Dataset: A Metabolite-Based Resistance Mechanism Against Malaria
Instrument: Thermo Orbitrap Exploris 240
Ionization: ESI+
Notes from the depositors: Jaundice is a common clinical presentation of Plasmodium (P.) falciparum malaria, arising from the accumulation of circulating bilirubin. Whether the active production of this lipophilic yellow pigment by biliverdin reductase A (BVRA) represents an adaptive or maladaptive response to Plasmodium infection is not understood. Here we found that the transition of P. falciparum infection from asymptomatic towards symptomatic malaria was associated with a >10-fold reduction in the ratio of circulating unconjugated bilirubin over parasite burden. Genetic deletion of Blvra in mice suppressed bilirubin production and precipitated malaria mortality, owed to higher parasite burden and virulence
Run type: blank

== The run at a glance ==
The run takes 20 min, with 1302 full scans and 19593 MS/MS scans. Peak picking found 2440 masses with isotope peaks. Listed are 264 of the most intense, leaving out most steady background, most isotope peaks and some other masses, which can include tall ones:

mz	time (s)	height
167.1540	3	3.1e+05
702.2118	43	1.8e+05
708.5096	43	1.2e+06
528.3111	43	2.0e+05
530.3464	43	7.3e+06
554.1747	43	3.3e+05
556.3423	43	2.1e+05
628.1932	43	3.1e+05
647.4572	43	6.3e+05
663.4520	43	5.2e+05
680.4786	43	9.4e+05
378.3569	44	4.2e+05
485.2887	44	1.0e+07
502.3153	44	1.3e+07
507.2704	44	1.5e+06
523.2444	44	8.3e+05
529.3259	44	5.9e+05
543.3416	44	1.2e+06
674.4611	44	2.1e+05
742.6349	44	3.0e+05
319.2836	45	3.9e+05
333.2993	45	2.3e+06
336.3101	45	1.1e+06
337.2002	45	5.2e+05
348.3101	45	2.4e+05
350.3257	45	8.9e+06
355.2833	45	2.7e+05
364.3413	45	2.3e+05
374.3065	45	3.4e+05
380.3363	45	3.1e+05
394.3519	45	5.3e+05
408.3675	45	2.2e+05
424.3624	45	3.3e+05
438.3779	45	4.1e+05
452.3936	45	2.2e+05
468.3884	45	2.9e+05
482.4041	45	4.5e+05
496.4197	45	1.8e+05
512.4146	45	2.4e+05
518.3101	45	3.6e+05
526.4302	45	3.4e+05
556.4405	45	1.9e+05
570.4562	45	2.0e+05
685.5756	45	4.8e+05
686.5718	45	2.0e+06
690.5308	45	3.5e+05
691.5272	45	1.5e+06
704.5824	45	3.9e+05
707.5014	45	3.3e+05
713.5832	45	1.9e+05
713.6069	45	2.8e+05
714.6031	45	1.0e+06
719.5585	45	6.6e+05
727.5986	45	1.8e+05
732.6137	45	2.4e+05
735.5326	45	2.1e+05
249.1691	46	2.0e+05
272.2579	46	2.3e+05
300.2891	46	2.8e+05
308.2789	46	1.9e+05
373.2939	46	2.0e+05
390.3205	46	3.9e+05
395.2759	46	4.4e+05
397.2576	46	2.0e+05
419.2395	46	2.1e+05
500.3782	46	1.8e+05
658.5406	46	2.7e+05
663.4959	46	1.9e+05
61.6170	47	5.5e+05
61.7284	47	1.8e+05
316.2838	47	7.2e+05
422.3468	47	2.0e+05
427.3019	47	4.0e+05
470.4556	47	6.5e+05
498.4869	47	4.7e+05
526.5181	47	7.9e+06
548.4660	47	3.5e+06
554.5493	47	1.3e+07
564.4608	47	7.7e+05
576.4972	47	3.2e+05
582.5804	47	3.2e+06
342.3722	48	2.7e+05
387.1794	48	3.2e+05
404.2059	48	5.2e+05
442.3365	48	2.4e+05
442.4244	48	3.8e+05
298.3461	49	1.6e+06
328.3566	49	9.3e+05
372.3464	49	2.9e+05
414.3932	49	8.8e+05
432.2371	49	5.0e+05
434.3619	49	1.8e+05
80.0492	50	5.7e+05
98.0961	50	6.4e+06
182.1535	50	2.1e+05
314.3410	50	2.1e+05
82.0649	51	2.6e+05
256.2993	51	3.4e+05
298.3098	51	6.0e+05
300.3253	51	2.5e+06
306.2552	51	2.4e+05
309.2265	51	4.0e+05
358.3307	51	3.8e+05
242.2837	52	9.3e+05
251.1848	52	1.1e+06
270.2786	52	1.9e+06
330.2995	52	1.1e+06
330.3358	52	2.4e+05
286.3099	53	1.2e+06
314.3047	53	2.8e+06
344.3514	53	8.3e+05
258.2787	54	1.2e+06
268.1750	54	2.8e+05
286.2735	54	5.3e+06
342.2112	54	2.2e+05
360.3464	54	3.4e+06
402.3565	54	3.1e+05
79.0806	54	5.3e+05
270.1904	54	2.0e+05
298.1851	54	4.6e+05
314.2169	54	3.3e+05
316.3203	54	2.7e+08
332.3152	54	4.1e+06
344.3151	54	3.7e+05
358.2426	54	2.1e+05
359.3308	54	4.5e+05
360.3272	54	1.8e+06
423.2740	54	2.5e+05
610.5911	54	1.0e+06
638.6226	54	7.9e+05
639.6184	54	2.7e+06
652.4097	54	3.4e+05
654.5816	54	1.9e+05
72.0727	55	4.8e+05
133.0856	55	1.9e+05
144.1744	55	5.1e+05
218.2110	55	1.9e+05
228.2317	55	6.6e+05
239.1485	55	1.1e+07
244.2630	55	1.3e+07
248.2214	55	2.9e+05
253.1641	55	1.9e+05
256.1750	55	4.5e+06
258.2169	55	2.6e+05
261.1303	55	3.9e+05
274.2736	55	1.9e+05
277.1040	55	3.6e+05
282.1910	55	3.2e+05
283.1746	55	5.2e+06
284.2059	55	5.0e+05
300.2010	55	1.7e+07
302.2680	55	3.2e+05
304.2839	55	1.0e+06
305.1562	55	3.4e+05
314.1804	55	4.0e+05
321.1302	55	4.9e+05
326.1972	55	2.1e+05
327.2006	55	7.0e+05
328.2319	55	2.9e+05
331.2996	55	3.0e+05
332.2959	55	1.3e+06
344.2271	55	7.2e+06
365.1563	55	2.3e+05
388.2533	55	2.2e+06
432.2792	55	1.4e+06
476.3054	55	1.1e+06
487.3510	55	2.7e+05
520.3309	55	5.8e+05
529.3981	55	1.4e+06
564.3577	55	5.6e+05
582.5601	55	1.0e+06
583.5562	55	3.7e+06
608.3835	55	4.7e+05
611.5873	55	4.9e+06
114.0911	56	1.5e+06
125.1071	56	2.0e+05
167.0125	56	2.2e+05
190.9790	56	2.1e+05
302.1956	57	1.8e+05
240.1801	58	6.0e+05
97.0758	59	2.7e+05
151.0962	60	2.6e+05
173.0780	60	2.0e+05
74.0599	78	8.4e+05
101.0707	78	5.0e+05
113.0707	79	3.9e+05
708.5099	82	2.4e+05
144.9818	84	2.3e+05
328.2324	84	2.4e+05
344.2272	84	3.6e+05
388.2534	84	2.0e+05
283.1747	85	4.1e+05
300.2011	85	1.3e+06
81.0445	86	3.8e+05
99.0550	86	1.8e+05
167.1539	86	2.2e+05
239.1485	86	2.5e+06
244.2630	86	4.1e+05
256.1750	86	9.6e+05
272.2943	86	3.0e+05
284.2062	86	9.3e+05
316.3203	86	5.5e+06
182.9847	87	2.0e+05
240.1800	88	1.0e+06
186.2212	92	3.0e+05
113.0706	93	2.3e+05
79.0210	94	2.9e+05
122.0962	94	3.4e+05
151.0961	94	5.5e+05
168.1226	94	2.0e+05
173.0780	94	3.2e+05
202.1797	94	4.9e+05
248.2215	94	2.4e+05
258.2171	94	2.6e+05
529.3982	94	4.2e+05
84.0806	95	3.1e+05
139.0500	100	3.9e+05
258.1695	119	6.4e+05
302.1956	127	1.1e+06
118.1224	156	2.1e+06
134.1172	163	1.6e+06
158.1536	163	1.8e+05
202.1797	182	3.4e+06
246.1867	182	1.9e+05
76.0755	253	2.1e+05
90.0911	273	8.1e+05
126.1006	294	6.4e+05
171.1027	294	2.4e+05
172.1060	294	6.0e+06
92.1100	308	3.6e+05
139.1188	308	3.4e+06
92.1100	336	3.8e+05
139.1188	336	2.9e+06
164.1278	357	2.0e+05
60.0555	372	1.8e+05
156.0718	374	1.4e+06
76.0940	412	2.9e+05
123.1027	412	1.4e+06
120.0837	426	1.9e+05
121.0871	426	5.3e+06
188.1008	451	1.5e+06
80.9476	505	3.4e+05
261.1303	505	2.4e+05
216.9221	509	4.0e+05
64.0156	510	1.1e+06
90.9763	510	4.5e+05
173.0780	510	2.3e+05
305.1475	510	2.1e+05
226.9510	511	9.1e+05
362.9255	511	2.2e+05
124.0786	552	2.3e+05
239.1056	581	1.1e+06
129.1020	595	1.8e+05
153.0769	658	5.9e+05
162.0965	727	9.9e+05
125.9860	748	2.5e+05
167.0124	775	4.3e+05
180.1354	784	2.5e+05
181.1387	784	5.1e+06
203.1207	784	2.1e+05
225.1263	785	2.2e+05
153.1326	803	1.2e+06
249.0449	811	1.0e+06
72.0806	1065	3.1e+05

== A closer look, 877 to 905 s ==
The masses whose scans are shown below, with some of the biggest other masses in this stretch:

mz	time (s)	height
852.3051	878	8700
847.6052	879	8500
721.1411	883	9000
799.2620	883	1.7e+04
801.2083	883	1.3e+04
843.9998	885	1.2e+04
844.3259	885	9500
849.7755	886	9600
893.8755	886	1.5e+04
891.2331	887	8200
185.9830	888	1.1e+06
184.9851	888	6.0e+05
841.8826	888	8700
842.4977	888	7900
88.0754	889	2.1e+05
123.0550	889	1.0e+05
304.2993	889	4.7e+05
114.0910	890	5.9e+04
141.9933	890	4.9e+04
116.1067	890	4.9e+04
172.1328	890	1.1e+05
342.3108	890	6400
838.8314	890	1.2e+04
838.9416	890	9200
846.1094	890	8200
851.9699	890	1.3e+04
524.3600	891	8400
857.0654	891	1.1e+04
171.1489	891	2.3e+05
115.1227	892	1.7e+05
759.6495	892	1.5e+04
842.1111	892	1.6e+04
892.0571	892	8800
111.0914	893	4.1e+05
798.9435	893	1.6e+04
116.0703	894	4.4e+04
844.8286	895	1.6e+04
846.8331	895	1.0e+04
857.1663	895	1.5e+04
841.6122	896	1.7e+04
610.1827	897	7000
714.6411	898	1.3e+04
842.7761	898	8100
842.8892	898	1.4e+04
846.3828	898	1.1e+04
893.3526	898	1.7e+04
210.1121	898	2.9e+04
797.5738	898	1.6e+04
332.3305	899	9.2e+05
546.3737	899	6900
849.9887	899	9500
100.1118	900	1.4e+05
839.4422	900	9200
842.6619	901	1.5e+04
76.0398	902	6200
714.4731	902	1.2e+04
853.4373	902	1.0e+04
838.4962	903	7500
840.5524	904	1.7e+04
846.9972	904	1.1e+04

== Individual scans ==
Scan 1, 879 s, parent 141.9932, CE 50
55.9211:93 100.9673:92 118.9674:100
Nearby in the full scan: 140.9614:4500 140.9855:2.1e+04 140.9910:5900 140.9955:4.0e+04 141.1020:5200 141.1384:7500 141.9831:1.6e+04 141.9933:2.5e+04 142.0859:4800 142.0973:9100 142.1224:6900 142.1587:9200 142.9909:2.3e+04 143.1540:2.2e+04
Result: Likely inorganic or metal-containing ion. A better scan would help confirm this. Estimated probability 0.78. The spectrum may be mixed.

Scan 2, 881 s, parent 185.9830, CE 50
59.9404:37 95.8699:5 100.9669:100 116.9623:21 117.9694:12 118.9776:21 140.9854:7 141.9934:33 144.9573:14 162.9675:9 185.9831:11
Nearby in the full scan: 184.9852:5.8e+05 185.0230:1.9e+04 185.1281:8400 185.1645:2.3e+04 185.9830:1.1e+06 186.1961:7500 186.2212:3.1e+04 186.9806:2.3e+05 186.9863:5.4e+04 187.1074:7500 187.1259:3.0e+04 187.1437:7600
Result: Likely inorganic or metal-containing ion. Estimated probability 0.80.

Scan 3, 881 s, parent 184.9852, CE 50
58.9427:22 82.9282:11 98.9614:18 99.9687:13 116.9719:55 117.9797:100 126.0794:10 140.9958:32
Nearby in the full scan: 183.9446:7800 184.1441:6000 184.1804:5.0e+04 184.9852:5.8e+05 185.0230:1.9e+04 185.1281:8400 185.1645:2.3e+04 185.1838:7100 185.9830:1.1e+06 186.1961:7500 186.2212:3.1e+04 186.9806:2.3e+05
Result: Likely inorganic or metal-containing ion. Estimated probability 0.80.

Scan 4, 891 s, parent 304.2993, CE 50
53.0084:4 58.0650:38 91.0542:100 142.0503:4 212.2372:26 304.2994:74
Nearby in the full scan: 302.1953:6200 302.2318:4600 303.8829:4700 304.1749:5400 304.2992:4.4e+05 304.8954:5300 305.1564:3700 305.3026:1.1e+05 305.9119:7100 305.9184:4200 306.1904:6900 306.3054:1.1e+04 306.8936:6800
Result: Benzododecinium, CCCCCCCCCCCC[N+](C)(C)Cc1ccccc1 or a close isomer (C21H38N, [M]+). Estimated probability 0.97. Likely class: Benzene and substituted derivatives.
Annotated peaks: 58.0650: C3H8N+; 91.0542: C7H7+; 212.2372: C14H30N+ (C7H8 lost); 304.2994: C21H38N+ (precursor)

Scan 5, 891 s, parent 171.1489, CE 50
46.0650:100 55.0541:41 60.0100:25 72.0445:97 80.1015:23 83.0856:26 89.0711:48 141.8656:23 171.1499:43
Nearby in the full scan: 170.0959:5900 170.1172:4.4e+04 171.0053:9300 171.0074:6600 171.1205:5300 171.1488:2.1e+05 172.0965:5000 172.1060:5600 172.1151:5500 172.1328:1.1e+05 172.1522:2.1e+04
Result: C9H18N2O, seen as [M+H]+; assigned to 3-Cyclohexyl-1,1-dimethylurea, CN(C)C(=O)NC1CCCCC1. Estimated probability 0.91.
Ranked candidates for C9H18N2O [M+H]+: 3-Cyclohexyl-1,1-dimethylurea, CN(C)C(=O)NC1CCCCC1, p=0.91; other, p=0.09
Annotated peaks: 46.0650: C2H8N+ (C7H11NO lost); 55.0541: C4H7+ (C5H12N2O lost); 72.0445: C3H6NO+ (C6H13N lost); 83.0856: C6H11+ (piece *C1CCCCC1); 89.0711: C3H9N2O+ (C6H10 lost); 171.1499: C9H19N2O+ (precursor)

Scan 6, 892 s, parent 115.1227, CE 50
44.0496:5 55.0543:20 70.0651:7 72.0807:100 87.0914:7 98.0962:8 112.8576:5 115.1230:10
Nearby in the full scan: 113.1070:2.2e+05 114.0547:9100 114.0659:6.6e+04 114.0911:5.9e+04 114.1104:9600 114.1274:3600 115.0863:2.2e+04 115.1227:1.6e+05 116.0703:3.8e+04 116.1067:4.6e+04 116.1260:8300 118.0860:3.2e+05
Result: C6H15N2+; most likely C6H14N2 as [M+H]+. No structure assigned. Estimated probability 0.74.
Ranked candidates for C6H14N2 [M+H]+: 2,4,5-trimethylimidazolidine, CC1NC(C)C(C)N1, p=0.05; 2-methyl-1,3-diazepane, CC1NCCCCN1, p=0.04; N'-ethenylbutane-1,4-diamine, C=CNCCCCN, p=0.04; 2-(aziridin-1-yl)-2-methylpropan-1-amine, CC(C)(CN)N1CC1, p=0.03; other, p=0.84
Annotated peaks: 44.0496: C2H6N+ (C4H9N lost); 55.0543: C4H7+ (C2H8N2 lost); 70.0651: C4H8N+ (C2H7N lost); 72.0807: C4H10N+ (C2H5N lost); 87.0914: C4H11N2+ (C2H4 lost); 98.0962: C6H12N+ (NH3 lost); 115.1230: C6H15N2+ (precursor)

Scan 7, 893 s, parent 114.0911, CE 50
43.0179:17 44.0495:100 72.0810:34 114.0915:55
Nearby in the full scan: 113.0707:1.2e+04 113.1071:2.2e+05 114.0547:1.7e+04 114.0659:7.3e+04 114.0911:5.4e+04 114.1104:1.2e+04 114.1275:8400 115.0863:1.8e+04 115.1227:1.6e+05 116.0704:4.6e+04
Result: The ion is C6H12NO+. Estimated probability 0.97.
Annotated peaks: 43.0179: C2H3O+ (C4H9N lost); 44.0495: C2H6N+ (C4H6O lost); 72.0810: C4H10N+ (C2H2O lost); 114.0915: C6H12NO+ (precursor)

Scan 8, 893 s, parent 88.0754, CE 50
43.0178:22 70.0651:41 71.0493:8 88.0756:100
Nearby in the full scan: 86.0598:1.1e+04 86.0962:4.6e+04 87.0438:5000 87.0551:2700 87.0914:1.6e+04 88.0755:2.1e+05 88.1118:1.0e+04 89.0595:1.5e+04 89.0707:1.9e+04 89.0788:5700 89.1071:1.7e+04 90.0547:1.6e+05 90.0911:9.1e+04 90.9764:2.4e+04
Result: C4H10NO+; most likely C4H9NO as [M+H]+. No structure assigned. Estimated probability 0.95.
Ranked candidates for C4H9NO [M+H]+: 3-aminobutan-2-one, CC(=O)C(C)N, p=0.23; 4-iminobutan-2-ol, CC(O)CC=N, p=0.03; other, p=0.74
Annotated peaks: 43.0178: C2H3O+ (C2H7N lost); 70.0651: C4H8N+ (H2O lost); 71.0493: C4H7O+ (NH3 lost); 88.0756: C4H10NO+ (precursor)

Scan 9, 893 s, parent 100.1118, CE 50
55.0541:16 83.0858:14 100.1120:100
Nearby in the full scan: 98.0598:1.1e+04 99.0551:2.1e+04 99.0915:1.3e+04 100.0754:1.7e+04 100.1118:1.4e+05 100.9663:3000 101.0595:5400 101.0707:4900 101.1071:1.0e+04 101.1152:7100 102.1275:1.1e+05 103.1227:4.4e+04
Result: The ion is C6H14N+. Estimated probability 1.00.
Annotated peaks: 55.0541: C4H7+ (C2H7N lost); 83.0858: C6H11+ (NH3 lost); 100.1120: C6H14N+ (precursor)

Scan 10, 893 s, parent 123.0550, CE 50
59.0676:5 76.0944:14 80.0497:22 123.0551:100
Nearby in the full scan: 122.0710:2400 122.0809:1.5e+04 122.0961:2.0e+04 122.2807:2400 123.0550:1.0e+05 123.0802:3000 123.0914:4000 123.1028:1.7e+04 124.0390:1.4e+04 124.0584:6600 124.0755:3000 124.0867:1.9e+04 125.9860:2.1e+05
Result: The ion is C6H7N2O+. Estimated probability 1.00.
Ranked candidates for C6H6N2O [M+H]+: Nicotinamide, NC(=O)c1cccnc1, p=0.32; 4H-pyrrolo[1,2-e][1,2,5]oxadiazine, C1=NOc2cccn2C1, p=0.16; Isonicotinamide, NC(=O)c1ccncc1, p=0.09; other, p=0.43
Annotated peaks: 80.0497: C5H6N+ (HNCO lost); 123.0551: C6H7N2O+ (precursor)

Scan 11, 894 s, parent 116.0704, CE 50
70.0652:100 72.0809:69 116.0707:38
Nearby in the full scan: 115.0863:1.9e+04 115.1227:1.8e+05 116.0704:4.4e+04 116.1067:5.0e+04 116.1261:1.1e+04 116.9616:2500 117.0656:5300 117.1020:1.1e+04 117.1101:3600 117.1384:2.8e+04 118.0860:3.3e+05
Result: C5H9NO2, seen as [M+H]+; assigned to Proline, O=C(O)C1CCCN1. Estimated probability 0.95. Likely class: Carboxylic acids and derivatives.
Ranked candidates for C5H9NO2 [M+H]+: Proline, O=C(O)C1CCCN1, p=0.95; other, p=0.05
Annotated peaks: 70.0652: C4H8N+ pyrrolinium (proline/pyrrolidine immonium); 72.0809: C4H10N+ (CO2 lost); 116.0707: C5H10NO2+ (precursor)

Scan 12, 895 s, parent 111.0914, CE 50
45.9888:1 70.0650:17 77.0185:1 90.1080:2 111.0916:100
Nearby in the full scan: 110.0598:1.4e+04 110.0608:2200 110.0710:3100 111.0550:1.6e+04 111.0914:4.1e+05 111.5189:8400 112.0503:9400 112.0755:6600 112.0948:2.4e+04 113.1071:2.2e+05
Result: The ion is C6H11N2+. Estimated probability 0.99.
Annotated peaks: 70.0650: C4H8N+ (C2H3N lost); 111.0916: C6H11N2+ (precursor)

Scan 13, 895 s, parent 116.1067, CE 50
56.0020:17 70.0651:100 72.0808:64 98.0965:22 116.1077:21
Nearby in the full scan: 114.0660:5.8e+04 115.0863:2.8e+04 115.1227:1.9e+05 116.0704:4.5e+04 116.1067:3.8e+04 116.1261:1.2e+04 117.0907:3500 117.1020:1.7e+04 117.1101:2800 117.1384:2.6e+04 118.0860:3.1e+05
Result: The ion is C6H14NO+. Estimated probability 1.00.
Annotated peaks: 70.0651: C4H8N+ (C2H6O lost); 72.0808: C4H10N+ (C2H4O lost); 98.0965: C6H12N+ (H2O lost); 116.1077: C6H14NO+ (precursor)

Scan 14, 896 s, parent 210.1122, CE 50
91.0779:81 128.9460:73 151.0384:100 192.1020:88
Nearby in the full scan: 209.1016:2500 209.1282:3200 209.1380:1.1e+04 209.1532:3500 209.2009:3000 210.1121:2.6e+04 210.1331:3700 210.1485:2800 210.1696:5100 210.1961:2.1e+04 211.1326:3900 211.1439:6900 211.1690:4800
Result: The ion is C11H16NO3+. Estimated probability 0.92.
Annotated peaks: 151.0384: C8H7O3+ (C3H9N lost); 192.1020: C11H14NO2+ (H2O lost)

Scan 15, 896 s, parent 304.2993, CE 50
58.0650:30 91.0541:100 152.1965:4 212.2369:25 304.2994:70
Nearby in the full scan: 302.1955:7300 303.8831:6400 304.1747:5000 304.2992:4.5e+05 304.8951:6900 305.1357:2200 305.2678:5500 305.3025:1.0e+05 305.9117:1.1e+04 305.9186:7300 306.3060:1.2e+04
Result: Benzododecinium, CCCCCCCCCCCC[N+](C)(C)Cc1ccccc1 or a close isomer (C21H38N, [M]+). Estimated probability 0.97.
Annotated peaks: 58.0650: C3H8N+; 91.0541: C7H7+; 212.2369: C14H30N+ (C7H8 lost); 304.2994: C21H38N+ (precursor)

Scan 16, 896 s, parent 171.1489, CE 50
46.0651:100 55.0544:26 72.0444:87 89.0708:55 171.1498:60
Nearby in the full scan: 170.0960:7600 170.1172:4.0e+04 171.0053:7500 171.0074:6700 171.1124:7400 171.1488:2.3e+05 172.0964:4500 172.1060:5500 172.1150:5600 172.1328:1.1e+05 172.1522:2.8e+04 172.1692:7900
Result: C9H19N2O+; most likely C9H18N2O as [M+H]+. No structure assigned. Estimated probability 0.99.
Ranked candidates for C9H18N2O [M+H]+: 3-Cyclohexyl-1,1-dimethylurea, CN(C)C(=O)NC1CCCCC1, p=0.31; other, p=0.69
Annotated peaks: 46.0651: C2H8N+ (C7H11NO lost); 55.0544: C4H7+ (C5H12N2O lost); 72.0444: C3H6NO+ (C6H13N lost); 89.0708: C3H9N2O+ (C6H10 lost); 171.1498: C9H19N2O+ (precursor)

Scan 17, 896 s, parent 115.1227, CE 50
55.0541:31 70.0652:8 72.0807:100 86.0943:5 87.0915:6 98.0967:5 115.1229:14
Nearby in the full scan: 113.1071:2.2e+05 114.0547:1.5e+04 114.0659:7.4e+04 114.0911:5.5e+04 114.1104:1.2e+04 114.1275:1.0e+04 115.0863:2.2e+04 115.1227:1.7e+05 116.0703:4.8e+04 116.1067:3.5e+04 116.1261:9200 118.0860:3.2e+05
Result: C6H15N2+; most likely C6H14N2 as [M+H]+. No structure assigned. Estimated probability 0.74.
Ranked candidates for C6H14N2 [M+H]+: 2,4,5-trimethylimidazolidine, CC1NC(C)C(C)N1, p=0.05; 2-methyl-1,3-diazepane, CC1NCCCCN1, p=0.04; N'-ethenylbutane-1,4-diamine, C=CNCCCCN, p=0.04; 2-(aziridin-1-yl)-2-methylpropan-1-amine, CC(C)(CN)N1CC1, p=0.03; other, p=0.84
Annotated peaks: 55.0541: C4H7+ (C2H8N2 lost); 70.0652: C4H8N+ (C2H7N lost); 72.0807: C4H10N+ (C2H5N lost); 87.0915: C4H11N2+ (C2H4 lost); 98.0967: C6H12N+ (NH3 lost); 115.1229: C6H15N2+ (precursor)

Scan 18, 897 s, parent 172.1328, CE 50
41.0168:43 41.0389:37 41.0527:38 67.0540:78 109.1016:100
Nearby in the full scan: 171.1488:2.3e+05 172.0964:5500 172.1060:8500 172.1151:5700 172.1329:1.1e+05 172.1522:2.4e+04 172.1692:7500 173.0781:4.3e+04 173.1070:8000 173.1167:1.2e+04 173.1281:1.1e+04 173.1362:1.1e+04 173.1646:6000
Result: The ion is C9H18NO2+. Estimated probability 1.00.
Annotated peaks: 41.0389: C3H5+ (C6H13NO2 lost); 67.0540: C5H7+ (C4H11NO2 lost); 109.1016: C8H13+ (CH5NO2 lost)

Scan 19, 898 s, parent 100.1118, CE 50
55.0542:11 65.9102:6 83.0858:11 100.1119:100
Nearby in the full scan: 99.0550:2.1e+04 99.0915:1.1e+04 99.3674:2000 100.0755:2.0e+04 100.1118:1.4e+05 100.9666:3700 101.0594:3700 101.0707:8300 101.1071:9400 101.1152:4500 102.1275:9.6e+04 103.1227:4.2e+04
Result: The ion is C6H14N+. Estimated probability 1.00.
Annotated peaks: 55.0542: C4H7+ (C2H7N lost); 83.0858: C6H11+ (NH3 lost); 100.1119: C6H14N+ (precursor)

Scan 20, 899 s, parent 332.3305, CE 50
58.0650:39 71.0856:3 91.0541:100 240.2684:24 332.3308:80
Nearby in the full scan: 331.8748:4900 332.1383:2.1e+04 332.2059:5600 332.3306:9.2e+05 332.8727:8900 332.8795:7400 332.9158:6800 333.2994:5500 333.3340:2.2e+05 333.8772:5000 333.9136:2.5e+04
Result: Benzyl-dimethyl-tetradecylammonium, CCCCCCCCCCCCCC[N+](C)(C)Cc1ccccc1 or a close isomer (C23H42N, [M]+). Estimated probability 0.96.
Annotated peaks: 58.0650: C3H8N+; 91.0541: C7H7+; 240.2684: C16H34N+ (C7H8 lost); 332.3308: C23H42N+ (precursor)

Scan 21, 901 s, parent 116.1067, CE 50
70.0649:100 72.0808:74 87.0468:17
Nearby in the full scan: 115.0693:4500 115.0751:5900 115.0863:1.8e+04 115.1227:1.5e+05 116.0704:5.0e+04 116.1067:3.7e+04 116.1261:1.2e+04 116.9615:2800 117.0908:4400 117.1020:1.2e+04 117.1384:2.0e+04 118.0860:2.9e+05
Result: The ion is C6H14NO+. Estimated probability 1.00.
Annotated peaks: 70.0649: C4H8N+ (C2H6O lost); 72.0808: C4H10N+ (C2H4O lost)

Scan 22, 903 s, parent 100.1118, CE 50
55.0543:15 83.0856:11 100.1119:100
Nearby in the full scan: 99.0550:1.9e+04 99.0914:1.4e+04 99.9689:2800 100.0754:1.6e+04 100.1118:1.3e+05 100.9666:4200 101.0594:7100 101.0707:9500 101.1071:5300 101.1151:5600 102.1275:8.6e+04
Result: The ion is C6H14N+. Estimated probability 1.00.
Annotated peaks: 55.0543: C4H7+ (C2H7N lost); 83.0856: C6H11+ (NH3 lost); 100.1119: C6H14N+ (precursor)

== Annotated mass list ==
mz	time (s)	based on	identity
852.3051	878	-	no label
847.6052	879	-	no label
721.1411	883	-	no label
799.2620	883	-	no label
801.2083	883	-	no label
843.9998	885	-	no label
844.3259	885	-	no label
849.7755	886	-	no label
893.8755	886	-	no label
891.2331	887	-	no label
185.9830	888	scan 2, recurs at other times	probably an inorganic or metal-containing ion (perhaps background, or a peak's tail)
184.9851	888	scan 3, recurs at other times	probably an inorganic or metal-containing ion (perhaps background, or a peak's tail)
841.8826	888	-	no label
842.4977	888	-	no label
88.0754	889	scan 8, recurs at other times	probably C4H9NO [M+H]+ (perhaps background, or a peak's tail)
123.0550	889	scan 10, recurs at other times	C6H7N2O+ (perhaps background, or a peak's tail)
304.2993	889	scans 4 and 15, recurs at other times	Benzododecinium or an isomer, C21H38N [M]+, usually a lab contaminant (perhaps background, or a peak's tail)
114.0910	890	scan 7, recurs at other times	C6H12NO+ (perhaps background, or a peak's tail)
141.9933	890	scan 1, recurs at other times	probably an inorganic or metal-containing ion (perhaps background, or a peak's tail)
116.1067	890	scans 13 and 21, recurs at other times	C6H14NO+ (perhaps background, or a peak's tail)
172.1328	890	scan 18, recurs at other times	C9H18NO2+ (perhaps background, or a peak's tail)
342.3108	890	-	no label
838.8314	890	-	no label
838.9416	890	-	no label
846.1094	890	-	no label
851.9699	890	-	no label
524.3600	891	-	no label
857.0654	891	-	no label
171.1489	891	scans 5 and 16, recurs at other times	3-Cyclohexyl-1,1-dimethylurea, C9H18N2O [M+H]+ (perhaps background, or a peak's tail)
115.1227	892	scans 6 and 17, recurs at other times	probably C6H14N2 [M+H]+ (perhaps background, or a peak's tail)
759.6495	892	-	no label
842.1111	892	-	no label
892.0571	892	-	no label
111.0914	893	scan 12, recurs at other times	C6H11N2+ (perhaps background, or a peak's tail)
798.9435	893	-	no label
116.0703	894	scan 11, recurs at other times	Proline, C5H9NO2 [M+H]+ (perhaps background, or a peak's tail)
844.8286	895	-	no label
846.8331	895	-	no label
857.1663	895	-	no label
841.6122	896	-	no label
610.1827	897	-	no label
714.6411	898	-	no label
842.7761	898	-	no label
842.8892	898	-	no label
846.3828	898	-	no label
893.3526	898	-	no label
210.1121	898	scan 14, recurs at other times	C11H16NO3+ (perhaps background, or a peak's tail)
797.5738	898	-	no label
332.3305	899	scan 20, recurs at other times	Benzyl-dimethyl-tetradecylammonium or an isomer, C23H42N [M]+, usually a lab contaminant (perhaps background, or a peak's tail)
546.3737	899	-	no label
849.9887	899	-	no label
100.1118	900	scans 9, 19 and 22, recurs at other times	C6H14N+ (perhaps background, or a peak's tail)
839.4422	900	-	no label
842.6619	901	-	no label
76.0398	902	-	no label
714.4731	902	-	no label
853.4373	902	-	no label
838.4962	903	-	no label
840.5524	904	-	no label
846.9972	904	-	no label